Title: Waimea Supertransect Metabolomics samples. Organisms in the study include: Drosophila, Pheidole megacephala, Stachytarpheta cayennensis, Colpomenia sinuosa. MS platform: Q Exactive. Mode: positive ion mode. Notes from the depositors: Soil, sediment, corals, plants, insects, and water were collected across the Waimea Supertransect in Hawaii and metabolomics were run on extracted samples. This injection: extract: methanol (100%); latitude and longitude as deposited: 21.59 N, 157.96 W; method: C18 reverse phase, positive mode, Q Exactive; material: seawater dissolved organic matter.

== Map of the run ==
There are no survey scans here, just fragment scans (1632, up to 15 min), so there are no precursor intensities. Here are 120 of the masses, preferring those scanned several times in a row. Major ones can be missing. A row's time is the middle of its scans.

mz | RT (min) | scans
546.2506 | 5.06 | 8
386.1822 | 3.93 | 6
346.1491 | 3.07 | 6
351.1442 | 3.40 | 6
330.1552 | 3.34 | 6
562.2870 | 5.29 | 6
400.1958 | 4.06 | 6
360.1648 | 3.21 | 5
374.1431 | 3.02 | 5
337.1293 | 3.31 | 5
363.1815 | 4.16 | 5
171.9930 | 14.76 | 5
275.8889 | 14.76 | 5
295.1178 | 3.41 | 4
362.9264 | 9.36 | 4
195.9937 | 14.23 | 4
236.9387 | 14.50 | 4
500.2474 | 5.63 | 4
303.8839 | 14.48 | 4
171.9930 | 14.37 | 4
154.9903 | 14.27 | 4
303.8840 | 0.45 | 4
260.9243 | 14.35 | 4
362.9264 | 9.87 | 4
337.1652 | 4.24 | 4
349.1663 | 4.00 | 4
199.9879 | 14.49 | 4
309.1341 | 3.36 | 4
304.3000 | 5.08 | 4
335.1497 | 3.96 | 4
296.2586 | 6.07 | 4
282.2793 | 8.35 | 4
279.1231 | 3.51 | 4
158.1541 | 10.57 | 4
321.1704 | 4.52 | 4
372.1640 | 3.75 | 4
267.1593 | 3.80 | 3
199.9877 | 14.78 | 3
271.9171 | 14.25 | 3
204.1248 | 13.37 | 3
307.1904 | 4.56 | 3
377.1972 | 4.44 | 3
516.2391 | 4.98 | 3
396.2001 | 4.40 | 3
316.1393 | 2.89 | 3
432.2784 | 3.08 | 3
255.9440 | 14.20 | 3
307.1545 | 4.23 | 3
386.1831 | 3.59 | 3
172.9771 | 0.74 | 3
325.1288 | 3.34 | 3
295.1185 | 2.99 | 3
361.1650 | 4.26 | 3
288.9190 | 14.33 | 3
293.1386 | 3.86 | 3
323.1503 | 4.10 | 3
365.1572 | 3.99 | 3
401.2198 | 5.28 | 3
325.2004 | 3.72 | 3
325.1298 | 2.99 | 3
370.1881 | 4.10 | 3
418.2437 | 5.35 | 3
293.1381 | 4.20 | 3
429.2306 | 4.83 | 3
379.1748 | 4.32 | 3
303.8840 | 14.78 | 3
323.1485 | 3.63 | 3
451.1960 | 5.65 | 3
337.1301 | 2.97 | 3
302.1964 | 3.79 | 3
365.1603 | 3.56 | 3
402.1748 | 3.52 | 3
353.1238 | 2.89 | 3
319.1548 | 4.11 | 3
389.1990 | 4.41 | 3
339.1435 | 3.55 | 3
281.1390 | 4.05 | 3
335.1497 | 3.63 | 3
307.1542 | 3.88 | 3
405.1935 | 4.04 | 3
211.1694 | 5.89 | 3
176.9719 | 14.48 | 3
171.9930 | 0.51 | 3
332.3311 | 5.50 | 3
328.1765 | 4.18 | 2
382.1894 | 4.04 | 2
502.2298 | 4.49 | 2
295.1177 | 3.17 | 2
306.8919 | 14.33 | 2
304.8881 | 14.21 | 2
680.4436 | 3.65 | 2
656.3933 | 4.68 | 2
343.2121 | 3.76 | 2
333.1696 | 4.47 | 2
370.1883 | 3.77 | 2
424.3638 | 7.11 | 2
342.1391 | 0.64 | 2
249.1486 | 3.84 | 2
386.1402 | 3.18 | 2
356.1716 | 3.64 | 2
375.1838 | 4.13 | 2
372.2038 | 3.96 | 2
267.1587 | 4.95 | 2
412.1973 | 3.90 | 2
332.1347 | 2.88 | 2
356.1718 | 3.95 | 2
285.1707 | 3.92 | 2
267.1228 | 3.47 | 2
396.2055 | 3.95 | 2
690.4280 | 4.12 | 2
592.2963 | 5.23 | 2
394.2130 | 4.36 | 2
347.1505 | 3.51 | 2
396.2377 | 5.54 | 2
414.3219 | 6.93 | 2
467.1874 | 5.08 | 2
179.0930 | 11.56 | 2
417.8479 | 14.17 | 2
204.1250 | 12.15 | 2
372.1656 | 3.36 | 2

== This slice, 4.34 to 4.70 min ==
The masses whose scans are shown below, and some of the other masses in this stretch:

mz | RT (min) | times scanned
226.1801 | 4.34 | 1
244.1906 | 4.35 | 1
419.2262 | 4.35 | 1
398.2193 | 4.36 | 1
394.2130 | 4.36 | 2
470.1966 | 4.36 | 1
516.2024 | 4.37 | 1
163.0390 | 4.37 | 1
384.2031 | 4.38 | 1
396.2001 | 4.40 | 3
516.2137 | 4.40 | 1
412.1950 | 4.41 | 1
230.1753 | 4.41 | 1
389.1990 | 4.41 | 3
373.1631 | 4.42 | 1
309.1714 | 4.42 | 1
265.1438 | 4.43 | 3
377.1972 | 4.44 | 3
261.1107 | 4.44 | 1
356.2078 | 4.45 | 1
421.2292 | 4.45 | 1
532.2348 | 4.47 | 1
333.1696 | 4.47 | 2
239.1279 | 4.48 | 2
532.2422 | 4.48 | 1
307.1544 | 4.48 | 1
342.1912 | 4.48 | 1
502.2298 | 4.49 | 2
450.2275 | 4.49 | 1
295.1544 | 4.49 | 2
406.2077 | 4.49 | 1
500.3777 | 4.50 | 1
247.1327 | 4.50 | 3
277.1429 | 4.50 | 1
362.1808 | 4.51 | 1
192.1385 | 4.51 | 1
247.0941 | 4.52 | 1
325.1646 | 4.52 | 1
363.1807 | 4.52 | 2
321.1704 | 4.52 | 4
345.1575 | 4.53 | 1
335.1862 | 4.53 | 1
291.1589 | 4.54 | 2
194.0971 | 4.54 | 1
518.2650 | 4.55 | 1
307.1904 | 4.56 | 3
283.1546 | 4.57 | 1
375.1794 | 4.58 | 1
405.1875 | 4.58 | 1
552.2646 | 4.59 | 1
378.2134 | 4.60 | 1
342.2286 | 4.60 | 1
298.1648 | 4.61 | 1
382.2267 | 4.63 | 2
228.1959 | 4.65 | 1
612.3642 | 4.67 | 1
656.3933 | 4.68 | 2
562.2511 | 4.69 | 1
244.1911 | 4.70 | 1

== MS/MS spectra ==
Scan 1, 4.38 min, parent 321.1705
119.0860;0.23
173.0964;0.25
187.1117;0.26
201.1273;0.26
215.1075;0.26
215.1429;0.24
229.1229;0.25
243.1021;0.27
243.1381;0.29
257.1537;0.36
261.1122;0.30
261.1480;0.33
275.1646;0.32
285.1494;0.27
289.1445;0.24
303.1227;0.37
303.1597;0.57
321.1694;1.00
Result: C18H25O5+; most likely C18H24O5 as [M+H]+. No structure assigned. (p = 0.84).
Assigned peaks: 119.0860 = C9H11+ | 173.0964 = C12H13O+ | 187.1117 = C13H15O+ | 201.1273 = C14H17O+ | 215.1075 = C14H15O2+ | 215.1429 = C15H19O+ | 229.1229 = C15H17O2+ (loss of C3H8O3) | 243.1021 = C15H15O3+ | 243.1381 = C16H19O2+ (loss of C2H6O3) | 257.1537 = C17H21O2+ (loss of CH2O2 + H2O) | 261.1122 = C15H17O4+ (loss of C3H8O) | 275.1646 = C17H23O3+ (loss of CH2O2) | 285.1494 = C18H21O3+ (loss of 2 H2O) | 289.1445 = C17H21O4+ (loss of CH4O) | 303.1597 = C18H23O4+ (loss of H2O) | 321.1694 = C18H25O5+ precursor

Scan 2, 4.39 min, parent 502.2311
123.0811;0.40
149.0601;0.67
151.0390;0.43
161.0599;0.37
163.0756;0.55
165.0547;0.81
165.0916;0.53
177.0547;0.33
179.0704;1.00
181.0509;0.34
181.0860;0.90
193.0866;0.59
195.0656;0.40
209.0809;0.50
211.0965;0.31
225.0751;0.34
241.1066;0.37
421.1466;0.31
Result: Low-mass fragments fit 123.0811 C8H11O+.

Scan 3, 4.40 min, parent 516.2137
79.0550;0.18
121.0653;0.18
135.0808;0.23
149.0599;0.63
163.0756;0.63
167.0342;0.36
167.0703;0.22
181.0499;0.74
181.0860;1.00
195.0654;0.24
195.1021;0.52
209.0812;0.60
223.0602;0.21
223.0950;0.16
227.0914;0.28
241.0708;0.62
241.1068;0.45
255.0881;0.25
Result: Low-mass fragments fit 79.0550 C6H7+. Ranked ion formulas (unconfirmed): C29H30N3O6+ 0.09.

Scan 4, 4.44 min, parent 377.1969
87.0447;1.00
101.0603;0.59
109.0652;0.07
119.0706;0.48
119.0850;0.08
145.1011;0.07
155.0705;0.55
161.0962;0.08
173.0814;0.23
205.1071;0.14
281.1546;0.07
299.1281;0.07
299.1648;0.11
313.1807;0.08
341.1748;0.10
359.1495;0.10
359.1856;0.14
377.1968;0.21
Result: The ion is C21H29O6+. (p = 1.00).
Assigned peaks: 87.0447 = C4H7O2+ | 101.0603 = C5H9O2+ | 109.0652 = C7H9O+ | 119.0706 = C5H11O3+ | 145.1011 = C11H13+ | 155.0705 = C8H11O3+ | 161.0962 = C11H13O+ | 173.0814 = C8H13O4+ | 205.1071 = C9H17O5+ | 281.1546 = C19H21O2+ | 299.1281 = C18H19O4+ | 299.1648 = C19H23O3+ (loss of C2H6O3) | 313.1807 = C20H25O3+ (loss of CH2O2 + H2O) | 341.1748 = C21H25O4+ (loss of 2 H2O) | 359.1856 = C21H27O5+ (loss of H2O) | 377.1968 = C21H29O6+ precursor

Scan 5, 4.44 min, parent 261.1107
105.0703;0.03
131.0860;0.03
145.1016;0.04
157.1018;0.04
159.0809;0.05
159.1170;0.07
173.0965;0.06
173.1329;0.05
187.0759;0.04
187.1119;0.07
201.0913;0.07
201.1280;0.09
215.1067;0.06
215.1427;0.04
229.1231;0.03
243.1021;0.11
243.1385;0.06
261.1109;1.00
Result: Tentative composition C13H18NaO4+. (p = 0.77).
Assigned peaks: 105.0703 = C8H9+ | 131.0860 = C10H11+ | 145.1016 = C11H13+ | 157.1018 = C12H13+ | 159.0809 = C11H11O+ | 159.1170 = C12H15+ | 173.0965 = C12H13O+ | 187.0759 = C12H11O2+ | 187.1119 = C13H15O+ | 201.0913 = C13H13O2+ | 261.1109 = C13H18NaO4+ precursor

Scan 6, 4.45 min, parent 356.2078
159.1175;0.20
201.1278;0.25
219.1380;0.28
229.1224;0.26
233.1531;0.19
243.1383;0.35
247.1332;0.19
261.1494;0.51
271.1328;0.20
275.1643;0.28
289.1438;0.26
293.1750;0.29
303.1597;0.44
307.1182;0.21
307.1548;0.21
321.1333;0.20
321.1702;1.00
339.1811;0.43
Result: C18H30NO6+; most likely C18H26O6 as [M+NH4]+. No structure assigned. (p = 0.98).
Assigned peaks: 159.1175 = C12H15+ | 219.1380 = C14H19O2+ | 229.1224 = C15H17O2+ | 243.1383 = C16H19O2+ | 247.1332 = C15H19O3+ | 261.1494 = C16H21O3+ | 271.1328 = C17H19O3+ | 275.1643 = C17H23O3+ | 289.1438 = C17H21O4+ | 293.1750 = C17H25O4+ (loss of CH5NO2) | 303.1597 = C18H23O4+ (loss of 2 H2O + NH3) | 307.1548 = C17H23O5+ | 321.1702 = C18H25O5+ (loss of H2O + NH3) | 339.1811 = C18H27O6+ (loss of NH3)

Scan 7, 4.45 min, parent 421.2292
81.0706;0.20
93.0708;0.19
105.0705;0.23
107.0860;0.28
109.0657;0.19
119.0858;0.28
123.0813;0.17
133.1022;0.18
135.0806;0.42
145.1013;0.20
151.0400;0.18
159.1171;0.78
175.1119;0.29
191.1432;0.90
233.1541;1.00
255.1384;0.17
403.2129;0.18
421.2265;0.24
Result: Low-mass fragments fit 159.1171 C12H15+, 145.1013 C11H13+, 133.1022 C10H13+, 123.0813 C8H11O+, 119.0858 C9H11+, 109.0657 C7H9O+, 107.0860 C8H11+, 105.0705 C8H9+, 93.0708 C7H9+, 81.0706 C6H9+. Ranked ion formulas (unconfirmed): C17H33N4O8+ 0.14.

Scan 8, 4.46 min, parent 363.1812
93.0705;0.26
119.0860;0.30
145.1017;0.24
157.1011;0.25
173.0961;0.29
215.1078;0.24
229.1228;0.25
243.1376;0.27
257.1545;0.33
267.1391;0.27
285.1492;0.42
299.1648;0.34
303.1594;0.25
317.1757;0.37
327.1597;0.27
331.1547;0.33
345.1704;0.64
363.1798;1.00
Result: The ion is C20H27O6+. (p = 1.00).
Assigned peaks: 93.0705 = C7H9+ | 119.0860 = C9H11+ | 145.1017 = C11H13+ | 157.1011 = C12H13+ | 173.0961 = C12H13O+ | 215.1078 = C14H15O2+ | 229.1228 = C15H17O2+ | 257.1545 = C17H21O2+ | 267.1391 = C18H19O2+ | 285.1492 = C18H21O3+ (loss of C2H6O3) | 299.1648 = C19H23O3+ (loss of CH2O2 + H2O) | 303.1594 = C18H23O4+ (loss of C2H4O2) | 317.1757 = C19H25O4+ (loss of CH2O2) | 327.1597 = C20H23O4+ (loss of 2 H2O) | 331.1547 = C19H23O5+ (loss of CH4O) | 345.1704 = C20H25O5+ (loss of H2O) | 363.1798 = C20H27O6+ precursor

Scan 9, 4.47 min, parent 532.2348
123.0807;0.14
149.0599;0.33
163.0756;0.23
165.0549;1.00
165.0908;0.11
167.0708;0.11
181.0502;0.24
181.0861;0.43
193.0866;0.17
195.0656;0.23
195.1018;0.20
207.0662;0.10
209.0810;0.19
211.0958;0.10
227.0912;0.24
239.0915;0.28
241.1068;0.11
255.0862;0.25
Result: Ranked ion formulas (unconfirmed): C31H34NO7+ 0.24.

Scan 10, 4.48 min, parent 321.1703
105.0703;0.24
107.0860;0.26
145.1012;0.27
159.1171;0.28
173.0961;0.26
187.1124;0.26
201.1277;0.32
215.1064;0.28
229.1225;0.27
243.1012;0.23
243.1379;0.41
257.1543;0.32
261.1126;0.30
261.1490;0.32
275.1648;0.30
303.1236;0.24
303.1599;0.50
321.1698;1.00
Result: Appears at about the same time as scan 6, and the two masses fit one molecule, C18H26O6, as [M+NH4]+ there and [M+H-H2O]+ here. That would make the ion C18H25O5+.
Assigned peaks: 105.0703 = C8H9+ | 107.0860 = C8H11+ | 145.1012 = C11H13+ | 159.1171 = C12H15+ | 173.0961 = C12H13O+ | 187.1124 = C13H15O+ | 201.1277 = C14H17O+ | 229.1225 = C15H17O2+ (loss of C3H8O3) | 243.1379 = C16H19O2+ (loss of C2H6O3) | 257.1543 = C17H21O2+ (loss of CH2O2 + H2O) | 261.1126 = C15H17O4+ (loss of C3H8O) | 261.1490 = C16H21O3+ (loss of C2H4O2) | 275.1648 = C17H23O3+ (loss of CH2O2) | 303.1599 = C18H23O4+ (loss of H2O) | 321.1698 = C18H25O5+ precursor

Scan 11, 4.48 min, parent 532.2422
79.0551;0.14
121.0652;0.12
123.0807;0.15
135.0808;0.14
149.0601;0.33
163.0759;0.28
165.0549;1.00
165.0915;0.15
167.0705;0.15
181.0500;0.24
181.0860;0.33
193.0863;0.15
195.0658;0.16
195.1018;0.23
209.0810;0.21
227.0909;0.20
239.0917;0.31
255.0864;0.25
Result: Low-mass fragments fit 79.0551 C6H7+. Ranked ion formulas (unconfirmed): C21H42NO12S+ 0.11.

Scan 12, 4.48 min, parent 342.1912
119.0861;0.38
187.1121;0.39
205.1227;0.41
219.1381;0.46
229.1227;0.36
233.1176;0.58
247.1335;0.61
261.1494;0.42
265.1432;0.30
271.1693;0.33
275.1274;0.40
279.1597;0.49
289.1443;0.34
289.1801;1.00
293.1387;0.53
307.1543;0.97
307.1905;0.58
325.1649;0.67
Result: C17H28NO6+; most likely C17H24O6 as [M+NH4]+. No structure assigned. (p = 0.97).
Assigned peaks: 119.0861 = C9H11+ | 187.1121 = C13H15O+ | 205.1227 = C13H17O2+ | 219.1381 = C14H19O2+ | 229.1227 = C15H17O2+ | 233.1176 = C14H17O3+ | 247.1335 = C15H19O3+ | 261.1494 = C16H21O3+ | 279.1597 = C16H23O4+ (loss of CH5NO2) | 289.1443 = C17H21O4+ (loss of 2 H2O + NH3) | 293.1387 = C16H21O5+ | 307.1543 = C17H23O5+ (loss of H2O + NH3) | 325.1649 = C17H25O6+ (loss of NH3)

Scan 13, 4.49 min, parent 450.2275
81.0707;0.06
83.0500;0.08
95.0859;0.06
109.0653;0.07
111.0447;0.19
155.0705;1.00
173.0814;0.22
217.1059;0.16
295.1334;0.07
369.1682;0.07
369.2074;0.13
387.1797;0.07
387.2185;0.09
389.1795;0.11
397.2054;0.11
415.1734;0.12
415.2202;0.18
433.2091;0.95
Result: Low-mass fragments fit 111.0447 C6H7O2+, 95.0859 C7H11+, 83.0500 C5H7O+, 81.0707 C6H9+.

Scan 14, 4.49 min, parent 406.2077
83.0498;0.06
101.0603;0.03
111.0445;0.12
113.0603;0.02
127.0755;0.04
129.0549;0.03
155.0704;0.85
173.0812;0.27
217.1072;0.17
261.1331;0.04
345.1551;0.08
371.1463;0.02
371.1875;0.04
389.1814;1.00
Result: Tentatively 1,4,7,14,17-pentaoxacyclotricosane-8,13,18,23-tetrone, O=C1CCCCC(=O)OCCOC(=O)CCCCC(=O)OCCOCCO1 (C18H28O9, [M+NH4]+). (p = 0.63). Class: Carboxylic acids and derivatives.
Assigned peaks: 83.0498 = C5H7O+ | 111.0445 = C6H7O2+ | 155.0704 = C8H11O3+ | 173.0812 = C8H13O4+ | 217.1072 = C10H17O5+ | 261.1331 = C12H21O6+ | 345.1551 = C16H25O8+ (loss of C2H7NO) | 389.1814 = C18H29O9+ (loss of NH3)
Candidates for C18H28O9 [M+NH4]+, with the chance of each: 1,4,7,14,17-pentaoxacyclotricosane-8,13,18,23-tetrone, O=C1CCCCC(=O)OCCOC(=O)CCCCC(=O)OCCOCCO1 0.63 | something else 0.37

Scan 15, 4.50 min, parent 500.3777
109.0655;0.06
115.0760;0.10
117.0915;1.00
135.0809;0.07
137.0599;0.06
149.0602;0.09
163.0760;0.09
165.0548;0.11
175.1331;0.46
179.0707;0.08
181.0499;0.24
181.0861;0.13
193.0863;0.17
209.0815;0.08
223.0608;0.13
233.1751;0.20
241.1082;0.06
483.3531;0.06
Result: Tentatively PPG (8), CC(O)COC(C)COC(C)COC(C)COC(C)COC(C)COC(C)COC(C)CO or a related isomer (C24H50O9, [M+NH4]+). A better scan would help confirm this. (p = 0.63).
Assigned peaks: 109.0655 = C7H9O+ | 115.0760 = C6H11O2+ | 117.0915 = C6H13O2+ | 135.0809 = C9H11O+ | 137.0599 = C8H9O2+ | 149.0602 = C9H9O2+ | 163.0760 = C10H11O2+ | 165.0548 = C9H9O3+ | 175.1331 = C9H19O3+ | 179.0707 = C10H11O3+ | 181.0499 = C9H9O4+ | 181.0861 = C10H13O3+ | 193.0863 = C11H13O3+ | 209.0815 = C11H13O4+ | 233.1751 = C12H25O4+ | 241.1082 = C12H17O5+ | 483.3531 = C24H51O9+ (loss of NH3)
Candidates for C24H50O9 [M+NH4]+, with the chance of each: PPG (8), CC(O)COC(C)COC(C)COC(C)COC(C)COC(C)COC(C)COC(C)CO 0.16 | something else 0.84

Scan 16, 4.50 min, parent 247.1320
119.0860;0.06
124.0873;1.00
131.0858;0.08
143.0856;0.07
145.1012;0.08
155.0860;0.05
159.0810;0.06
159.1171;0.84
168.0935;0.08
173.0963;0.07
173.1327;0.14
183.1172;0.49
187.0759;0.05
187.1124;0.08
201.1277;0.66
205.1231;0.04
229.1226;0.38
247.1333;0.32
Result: The ion is C15H19O3+. (p = 1.00).
Assigned peaks: 119.0860 = C9H11+ | 131.0858 = C10H11+ | 143.0856 = C11H11+ | 145.1012 = C11H13+ | 155.0860 = C12H11+ (loss of C3H8O3) | 159.0810 = C11H11O+ (loss of C4H8O2) | 159.1171 = C12H15+ (loss of C3H4O3) | 173.0963 = C12H13O+ (loss of C3H6O2) | 173.1327 = C13H17+ (loss of C2H2O3) | 183.1172 = C14H15+ (loss of CH2O2 + H2O) | 187.0759 = C12H11O2+ (loss of C3H8O) | 187.1124 = C13H15O+ (loss of C2H4O2) | 201.1277 = C14H17O+ (loss of CH2O2) | 205.1231 = C13H17O2+ (loss of C2H2O) | 229.1226 = C15H17O2+ (loss of H2O) | 247.1333 = C15H19O3+ precursor

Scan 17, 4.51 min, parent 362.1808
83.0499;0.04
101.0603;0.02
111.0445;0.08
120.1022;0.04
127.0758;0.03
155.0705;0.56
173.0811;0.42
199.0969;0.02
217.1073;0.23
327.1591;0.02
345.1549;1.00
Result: Tentatively 1,4,11,14-tetraoxacycloicosane-5,10,15,20-tetrone, O=C1CCCCC(=O)OCCOC(=O)CCCCC(=O)OCCO1 (C16H24O8, [M+NH4]+). (p = 0.54). Class: Carboxylic acids and derivatives.
Assigned peaks: 83.0499 = C5H7O+ | 111.0445 = C6H7O2+ | 155.0705 = C8H11O3+ | 173.0811 = C8H13O4+ | 217.1073 = C10H17O5+ | 345.1549 = C16H25O8+ (loss of NH3)
Candidates for C16H24O8 [M+NH4]+, with the chance of each: 1,4,11,14-tetraoxacycloicosane-5,10,15,20-tetrone, O=C1CCCCC(=O)OCCOC(=O)CCCCC(=O)OCCO1 0.54 | 1,6,11,16-tetraoxacycloicosane-2,5,12,15-tetrone, O=C1CCC(=O)OCCCCOC(=O)CCC(=O)OCCCCO1 0.03 | something else 0.43

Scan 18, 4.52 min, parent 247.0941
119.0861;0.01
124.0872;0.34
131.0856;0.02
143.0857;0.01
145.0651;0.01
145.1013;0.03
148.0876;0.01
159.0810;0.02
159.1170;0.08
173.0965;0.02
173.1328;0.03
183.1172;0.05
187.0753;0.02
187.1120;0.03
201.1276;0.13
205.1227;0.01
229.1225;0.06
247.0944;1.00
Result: C12H16NaO4+; most likely C12H16O4 as [M+Na]+. No structure assigned. (p = 0.86).
Assigned peaks: 119.0861 = C9H11+ | 131.0856 = C10H11+ | 145.1013 = C11H13+ | 159.0810 = C11H11O+ | 173.0965 = C12H13O+ | 187.0753 = C12H11O2+ | 247.0944 = C12H16NaO4+ precursor

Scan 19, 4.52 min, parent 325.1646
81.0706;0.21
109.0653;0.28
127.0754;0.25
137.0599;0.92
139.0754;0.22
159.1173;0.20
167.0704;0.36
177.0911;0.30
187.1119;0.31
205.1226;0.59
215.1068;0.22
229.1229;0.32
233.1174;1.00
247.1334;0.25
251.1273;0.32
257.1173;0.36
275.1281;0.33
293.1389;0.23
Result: Appears at about the same time as scan 12, and the two masses fit one molecule, C17H24O6, as [M+NH4]+ there and [M+H]+ here. That would make the ion C17H25O6+.
Assigned peaks: 81.0706 = C6H9+ | 109.0653 = C7H9O+ | 127.0754 = C7H11O2+ | 137.0599 = C8H9O2+ | 139.0754 = C8H11O2+ | 159.1173 = C12H15+ | 167.0704 = C9H11O3+ | 177.0911 = C11H13O2+ | 187.1119 = C13H15O+ | 205.1226 = C13H17O2+ | 215.1068 = C14H15O2+ | 229.1229 = C15H17O2+ | 233.1174 = C14H17O3+ (loss of C3H8O3) | 247.1334 = C15H19O3+ (loss of C2H6O3) | 257.1173 = C16H17O3+ | 275.1281 = C16H19O4+ | 293.1389 = C16H21O5+ (loss of CH4O)

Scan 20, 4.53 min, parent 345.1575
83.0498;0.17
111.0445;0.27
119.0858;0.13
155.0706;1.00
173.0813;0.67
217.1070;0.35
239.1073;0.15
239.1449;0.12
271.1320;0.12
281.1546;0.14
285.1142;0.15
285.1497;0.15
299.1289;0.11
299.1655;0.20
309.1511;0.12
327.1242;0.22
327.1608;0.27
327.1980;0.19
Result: The ion at 173.0813 would be the monomer if this is a proton-bound dimer. Low-mass fragments fit 119.0858 C9H11+, 83.0498 C5H7O+.

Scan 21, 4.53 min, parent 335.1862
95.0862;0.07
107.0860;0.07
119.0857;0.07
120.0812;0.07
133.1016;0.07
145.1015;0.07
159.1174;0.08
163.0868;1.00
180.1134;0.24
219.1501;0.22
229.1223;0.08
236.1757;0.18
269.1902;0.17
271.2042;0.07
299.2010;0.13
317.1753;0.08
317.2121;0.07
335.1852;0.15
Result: The ion is C19H27O5+. A better scan would help confirm this. Some main peaks are unassigned, so the spectrum may be mixed.

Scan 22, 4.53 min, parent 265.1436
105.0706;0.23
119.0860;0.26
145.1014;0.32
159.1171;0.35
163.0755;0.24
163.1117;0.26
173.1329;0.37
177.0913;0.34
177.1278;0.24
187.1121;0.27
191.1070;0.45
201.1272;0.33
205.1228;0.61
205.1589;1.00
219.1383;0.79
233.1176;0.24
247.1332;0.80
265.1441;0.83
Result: The ion is C15H21O4+. (p = 1.00).
Assigned peaks: 105.0706 = C8H9+ | 119.0860 = C9H11+ | 145.1014 = C11H13+ | 159.1171 = C12H15+ | 163.0755 = C10H11O2+ | 163.1117 = C11H15O+ | 173.1329 = C13H17+ (loss of C2H4O4) | 177.0913 = C11H13O2+ (loss of C4H8O2) | 177.1278 = C12H17O+ (loss of C3H4O3) | 187.1121 = C13H15O+ (loss of C2H6O3) | 191.1070 = C12H15O2+ (loss of C3H6O2) | 205.1228 = C13H17O2+ (loss of C2H4O2) | 219.1383 = C14H19O2+ (loss of CH2O2) | 233.1176 = C14H17O3+ (loss of CH4O) | 247.1332 = C15H19O3+ (loss of H2O) | 265.1441 = C15H21O4+ precursor

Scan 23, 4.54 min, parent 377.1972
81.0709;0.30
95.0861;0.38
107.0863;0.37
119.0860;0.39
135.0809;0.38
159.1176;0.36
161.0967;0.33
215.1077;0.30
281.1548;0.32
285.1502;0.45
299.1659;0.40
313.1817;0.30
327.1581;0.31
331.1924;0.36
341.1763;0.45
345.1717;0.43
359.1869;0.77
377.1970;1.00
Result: The ion is C21H29O6+. (p = 1.00). Class: Prenol lipids.
Assigned peaks: 81.0709 = C6H9+ | 95.0861 = C7H11+ | 107.0863 = C8H11+ | 119.0860 = C9H11+ | 135.0809 = C9H11O+ | 159.1176 = C12H15+ | 161.0967 = C11H13O+ | 215.1077 = C14H15O2+ | 281.1548 = C19H21O2+ | 285.1502 = C18H21O3+ (loss of C3H8O3) | 299.1659 = C19H23O3+ (loss of C2H6O3) | 313.1817 = C20H25O3+ (loss of CH2O2 + H2O) | 331.1924 = C20H27O4+ (loss of CH2O2) | 341.1763 = C21H25O4+ (loss of 2 H2O) | 345.1717 = C20H25O5+ (loss of CH4O) | 359.1869 = C21H27O5+ (loss of H2O) | 377.1970 = C21H29O6+ precursor

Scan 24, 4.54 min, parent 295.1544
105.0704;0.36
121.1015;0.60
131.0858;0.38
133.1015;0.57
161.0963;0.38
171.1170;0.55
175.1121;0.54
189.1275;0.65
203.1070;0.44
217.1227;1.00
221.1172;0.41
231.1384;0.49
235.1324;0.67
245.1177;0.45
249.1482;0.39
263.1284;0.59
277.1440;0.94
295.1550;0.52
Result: C16H23O5+; most likely C16H22O5 as [M+H]+. No structure assigned. (p = 0.89).
Assigned peaks: 105.0704 = C8H9+ | 121.1015 = C9H13+ | 131.0858 = C10H11+ | 133.1015 = C10H13+ | 161.0963 = C11H13O+ | 171.1170 = C13H15+ | 175.1121 = C12H15O+ | 189.1275 = C13H17O+ | 203.1070 = C13H15O2+ (loss of C3H8O3) | 217.1227 = C14H17O2+ (loss of C2H6O3) | 221.1172 = C13H17O3+ (loss of C3H6O2) | 231.1384 = C15H19O2+ (loss of CH2O2 + H2O) | 245.1177 = C15H17O3+ | 263.1284 = C15H19O4+ (loss of CH4O) | 277.1440 = C16H21O4+ (loss of H2O) | 295.1550 = C16H23O5+ precursor

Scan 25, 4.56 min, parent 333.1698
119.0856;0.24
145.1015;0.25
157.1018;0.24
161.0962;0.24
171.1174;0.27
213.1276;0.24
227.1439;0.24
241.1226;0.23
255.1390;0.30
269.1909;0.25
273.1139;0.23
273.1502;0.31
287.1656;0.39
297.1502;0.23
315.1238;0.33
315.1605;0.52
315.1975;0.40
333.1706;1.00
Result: The ion is C19H25O5+. (p = 1.00).
Assigned peaks: 119.0856 = C9H11+ | 145.1015 = C11H13+ | 157.1018 = C12H13+ | 161.0962 = C11H13O+ | 171.1174 = C13H15+ | 213.1276 = C15H17O+ | 227.1439 = C16H19O+ | 241.1226 = C16H17O2+ (loss of C3H8O3) | 255.1390 = C17H19O2+ (loss of C2H6O3) | 273.1139 = C16H17O4+ (loss of C3H8O) | 273.1502 = C17H21O3+ (loss of C2H4O2) | 287.1656 = C18H23O3+ (loss of CH2O2) | 297.1502 = C19H21O3+ (loss of 2 H2O) | 315.1605 = C19H23O4+ (loss of H2O) | 333.1706 = C19H25O5+ precursor

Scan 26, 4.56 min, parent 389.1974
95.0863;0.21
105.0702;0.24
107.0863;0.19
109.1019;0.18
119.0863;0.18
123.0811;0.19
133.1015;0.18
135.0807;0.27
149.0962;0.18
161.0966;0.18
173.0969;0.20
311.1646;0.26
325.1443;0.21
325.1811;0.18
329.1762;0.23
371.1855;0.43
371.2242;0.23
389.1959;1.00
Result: The ion is C22H29O6+. (p = 1.00).
Assigned peaks: 95.0863 = C7H11+ | 105.0702 = C8H9+ | 107.0863 = C8H11+ | 109.1019 = C8H13+ | 119.0863 = C9H11+ | 123.0811 = C8H11O+ | 133.1015 = C10H13+ | 135.0807 = C9H11O+ | 149.0962 = C10H13O+ | 161.0966 = C11H13O+ | 173.0969 = C12H13O+ | 311.1646 = C20H23O3+ (loss of C2H6O3) | 325.1443 = C20H21O4+ | 325.1811 = C21H25O3+ (loss of CH2O2 + H2O) | 329.1762 = C20H25O4+ (loss of C2H4O2) | 371.1855 = C22H27O5+ (loss of H2O) | 389.1959 = C22H29O6+ precursor

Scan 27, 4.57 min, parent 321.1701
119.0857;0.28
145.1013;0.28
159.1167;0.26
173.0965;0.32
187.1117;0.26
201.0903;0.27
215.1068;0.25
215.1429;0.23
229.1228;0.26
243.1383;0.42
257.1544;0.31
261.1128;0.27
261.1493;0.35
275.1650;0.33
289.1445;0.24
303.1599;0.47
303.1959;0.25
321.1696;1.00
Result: Elutes with scan 6, and the two masses fit one molecule, C18H26O6, as [M+NH4]+ there and [M+H-H2O]+ here. So this ion is probably C18H25O5+.
Assigned peaks: 119.0857 = C9H11+ | 145.1013 = C11H13+ | 159.1167 = C12H15+ | 173.0965 = C12H13O+ | 187.1117 = C13H15O+ | 215.1068 = C14H15O2+ | 215.1429 = C15H19O+ | 229.1228 = C15H17O2+ (loss of C3H8O3) | 243.1383 = C16H19O2+ (loss of C2H6O3) | 257.1544 = C17H21O2+ (loss of CH2O2 + H2O) | 261.1128 = C15H17O4+ (loss of C3H8O) | 261.1493 = C16H21O3+ (loss of C2H4O2) | 275.1650 = C17H23O3+ (loss of CH2O2) | 289.1445 = C17H21O4+ (loss of CH4O) | 303.1599 = C18H23O4+ (loss of H2O) | 321.1696 = C18H25O5+ precursor

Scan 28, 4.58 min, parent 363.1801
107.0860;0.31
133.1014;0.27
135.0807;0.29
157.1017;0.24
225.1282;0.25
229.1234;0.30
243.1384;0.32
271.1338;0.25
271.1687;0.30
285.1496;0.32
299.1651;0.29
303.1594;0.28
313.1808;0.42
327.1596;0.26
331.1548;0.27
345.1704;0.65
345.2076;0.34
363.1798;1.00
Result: C20H27O6+; most likely C20H26O6 as [M+H]+. No structure assigned. (p = 0.84).
Assigned peaks: 107.0860 = C8H11+ | 133.1014 = C10H13+ | 135.0807 = C9H11O+ | 157.1017 = C12H13+ | 225.1282 = C16H17O+ | 229.1234 = C15H17O2+ | 243.1384 = C16H19O2+ | 271.1338 = C17H19O3+ (loss of C3H8O3) | 285.1496 = C18H21O3+ (loss of C2H6O3) | 299.1651 = C19H23O3+ (loss of CH2O2 + H2O) | 303.1594 = C18H23O4+ (loss of C2H4O2) | 327.1596 = C20H23O4+ (loss of 2 H2O) | 331.1548 = C19H23O5+ (loss of CH4O) | 345.1704 = C20H25O5+ (loss of H2O) | 363.1798 = C20H27O6+ precursor
Candidates for C20H26O6 [M+H]+, with the chance of each: COC1=C(C)C2CC(=O)OC3CC4CCC(O)C(=O)C4(C)C(C1=O)C32C 0.15 | something else 0.85

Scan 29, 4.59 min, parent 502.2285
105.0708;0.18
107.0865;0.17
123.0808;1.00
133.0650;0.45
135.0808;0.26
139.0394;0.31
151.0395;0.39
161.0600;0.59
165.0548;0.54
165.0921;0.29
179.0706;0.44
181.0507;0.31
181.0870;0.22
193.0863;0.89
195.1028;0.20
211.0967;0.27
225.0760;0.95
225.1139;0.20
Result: Tentative composition C23H36NO11+. (p = 0.67).
Assigned peaks: 105.0708 = C8H9+ | 107.0865 = C8H11+ | 123.0808 = C8H11O+ | 133.0650 = C9H9O+ | 135.0808 = C9H11O+ | 139.0394 = C7H7O3+ | 151.0395 = C8H7O3+ | 161.0600 = C10H9O2+ | 165.0548 = C9H9O3+ | 165.0921 = C10H13O2+ | 179.0706 = C10H11O3+ | 181.0507 = C9H9O4+ | 181.0870 = C10H13O3+ | 193.0863 = C11H13O3+ | 195.1028 = C11H15O3+ | 211.0967 = C11H15O4+ | 225.0760 = C11H13O5+ | 225.1139 = C12H17O4+

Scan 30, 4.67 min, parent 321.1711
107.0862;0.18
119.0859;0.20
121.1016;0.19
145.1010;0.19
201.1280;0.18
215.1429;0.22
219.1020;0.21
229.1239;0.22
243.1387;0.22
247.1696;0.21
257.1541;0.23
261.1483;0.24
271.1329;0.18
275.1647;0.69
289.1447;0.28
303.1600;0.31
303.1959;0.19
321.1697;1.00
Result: This mass peaks at the same time as that of scan 6, and the two masses fit one molecule, C18H26O6, as [M+NH4]+ there and [M+H-H2O]+ here. So this ion is probably C18H25O5+.
Assigned peaks: 107.0862 = C8H11+ | 119.0859 = C9H11+ | 121.1016 = C9H13+ | 145.1010 = C11H13+ | 201.1280 = C14H17O+ | 215.1429 = C15H19O+ | 219.1020 = C13H15O3+ | 229.1239 = C15H17O2+ (loss of C3H8O3) | 243.1387 = C16H19O2+ (loss of C2H6O3) | 247.1696 = C16H23O2+ (loss of C2H2O3) | 257.1541 = C17H21O2+ (loss of CH2O2 + H2O) | 261.1483 = C16H21O3+ (loss of C2H4O2) | 271.1329 = C17H19O3+ | 275.1647 = C17H23O3+ (loss of CH2O2) | 289.1447 = C17H21O4+ (loss of CH4O) | 303.1600 = C18H23O4+ (loss of H2O) | 321.1697 = C18H25O5+ precursor

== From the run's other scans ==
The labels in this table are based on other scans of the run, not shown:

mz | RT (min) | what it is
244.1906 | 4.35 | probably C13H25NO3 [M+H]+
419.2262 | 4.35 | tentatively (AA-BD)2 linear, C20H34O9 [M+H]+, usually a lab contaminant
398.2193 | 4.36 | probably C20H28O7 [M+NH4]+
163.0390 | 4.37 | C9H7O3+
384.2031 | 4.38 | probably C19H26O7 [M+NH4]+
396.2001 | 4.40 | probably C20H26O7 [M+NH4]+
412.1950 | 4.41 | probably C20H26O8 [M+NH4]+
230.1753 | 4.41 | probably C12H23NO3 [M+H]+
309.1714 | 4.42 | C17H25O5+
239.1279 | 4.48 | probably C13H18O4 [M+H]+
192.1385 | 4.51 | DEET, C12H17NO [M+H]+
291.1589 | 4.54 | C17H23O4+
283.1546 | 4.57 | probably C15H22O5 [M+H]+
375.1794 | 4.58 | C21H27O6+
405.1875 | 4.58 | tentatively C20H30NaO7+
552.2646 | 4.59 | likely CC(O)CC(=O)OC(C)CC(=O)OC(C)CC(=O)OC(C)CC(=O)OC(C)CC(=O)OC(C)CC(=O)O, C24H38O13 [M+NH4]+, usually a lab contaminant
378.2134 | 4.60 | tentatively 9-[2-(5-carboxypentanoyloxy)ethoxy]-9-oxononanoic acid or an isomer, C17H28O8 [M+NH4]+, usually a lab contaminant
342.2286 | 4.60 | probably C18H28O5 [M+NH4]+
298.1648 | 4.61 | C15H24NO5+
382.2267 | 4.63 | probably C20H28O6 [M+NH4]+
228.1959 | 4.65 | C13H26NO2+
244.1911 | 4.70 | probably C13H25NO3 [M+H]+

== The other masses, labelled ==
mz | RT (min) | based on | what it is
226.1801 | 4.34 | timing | probably [M+H-H2O]+ of the molecule that gives 244.1906 (C13H25NO3)
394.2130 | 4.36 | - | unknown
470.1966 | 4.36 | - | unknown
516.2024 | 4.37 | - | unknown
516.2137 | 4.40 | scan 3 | unknown
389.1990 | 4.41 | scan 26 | C22H29O6+
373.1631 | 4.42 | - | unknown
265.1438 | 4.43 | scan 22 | C15H21O4+
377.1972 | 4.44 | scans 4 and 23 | C21H29O6+
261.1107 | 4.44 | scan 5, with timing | probably [M+Na]+ of the molecule that gives 239.1279 (C13H18O4)
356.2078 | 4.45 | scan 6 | probably C18H26O6 [M+NH4]+
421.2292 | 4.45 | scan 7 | unknown
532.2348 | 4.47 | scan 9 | unknown
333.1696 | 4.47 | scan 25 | C19H25O5+
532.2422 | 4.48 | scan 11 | unknown
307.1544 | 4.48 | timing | probably [M+H-H2O]+ of the molecule that gives 342.1912 (C17H24O6)
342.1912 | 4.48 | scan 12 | probably C17H24O6 [M+NH4]+
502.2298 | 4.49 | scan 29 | tentatively C23H36NO11+
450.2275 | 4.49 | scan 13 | unknown
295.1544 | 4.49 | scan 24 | probably C16H22O5 [M+H]+
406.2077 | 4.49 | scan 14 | tentatively 1,4,7,14,17-pentaoxacyclotricosane-8,13,18,23-tetrone, C18H28O9 [M+NH4]+, usually a lab contaminant
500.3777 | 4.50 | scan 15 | tentatively PPG (8) or an isomer, C24H50O9 [M+NH4]+, usually a lab contaminant
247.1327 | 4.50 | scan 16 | C15H19O3+
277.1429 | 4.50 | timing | probably [M+H-H2O]+ of the molecule that gives 295.1544 (C16H22O5)
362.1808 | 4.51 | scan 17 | tentatively 1,4,11,14-tetraoxacycloicosane-5,10,15,20-tetrone, C16H24O8 [M+NH4]+, usually a lab contaminant
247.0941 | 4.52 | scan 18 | probably C12H16O4 [M+Na]+
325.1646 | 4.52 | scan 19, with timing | probably [M+H]+ of the molecule that gives 342.1912 (C17H24O6)
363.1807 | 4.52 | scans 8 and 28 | probably C20H26O6 [M+H]+
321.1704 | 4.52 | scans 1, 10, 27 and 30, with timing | probably [M+H-H2O]+ of the molecule that gives 356.2078 (C18H26O6)
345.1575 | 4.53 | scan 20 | unknown
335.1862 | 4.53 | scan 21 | probably C19H27O5+ (the spectrum may be mixed)
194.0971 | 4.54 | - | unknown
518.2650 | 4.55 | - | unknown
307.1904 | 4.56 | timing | probably [M+H-H2O]+ of the molecule that gives 342.2286 (C18H28O5)
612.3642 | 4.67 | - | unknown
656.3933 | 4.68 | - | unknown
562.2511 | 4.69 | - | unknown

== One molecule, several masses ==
- At 4.35 min, 2 masses probably come from one molecule, C13H25NO3: 244.1906 [M+H]+ and 226.1801 [M+H-H2O]+.
- At 4.45 min, 2 masses probably come from one molecule, C18H26O6: 356.2078 [M+NH4]+ and 321.1704 [M+H-H2O]+.
- At 4.48 min, 2 masses probably come from one molecule, C13H18O4: 239.1279 [M+H]+ and 261.1107 [M+Na]+.
- At 4.48 min, 3 masses probably come from one molecule, C17H24O6: 342.1912 [M+NH4]+, 325.1646 [M+H]+ and 307.1544 [M+H-H2O]+.
- At 4.49 min, 2 masses probably come from one molecule, C16H22O5: 295.1544 [M+H]+ and 277.1429 [M+H-H2O]+.
- At 4.60 min, 2 masses probably come from one molecule, C18H28O5: 342.2286 [M+NH4]+ and 307.1904 [M+H-H2O]+.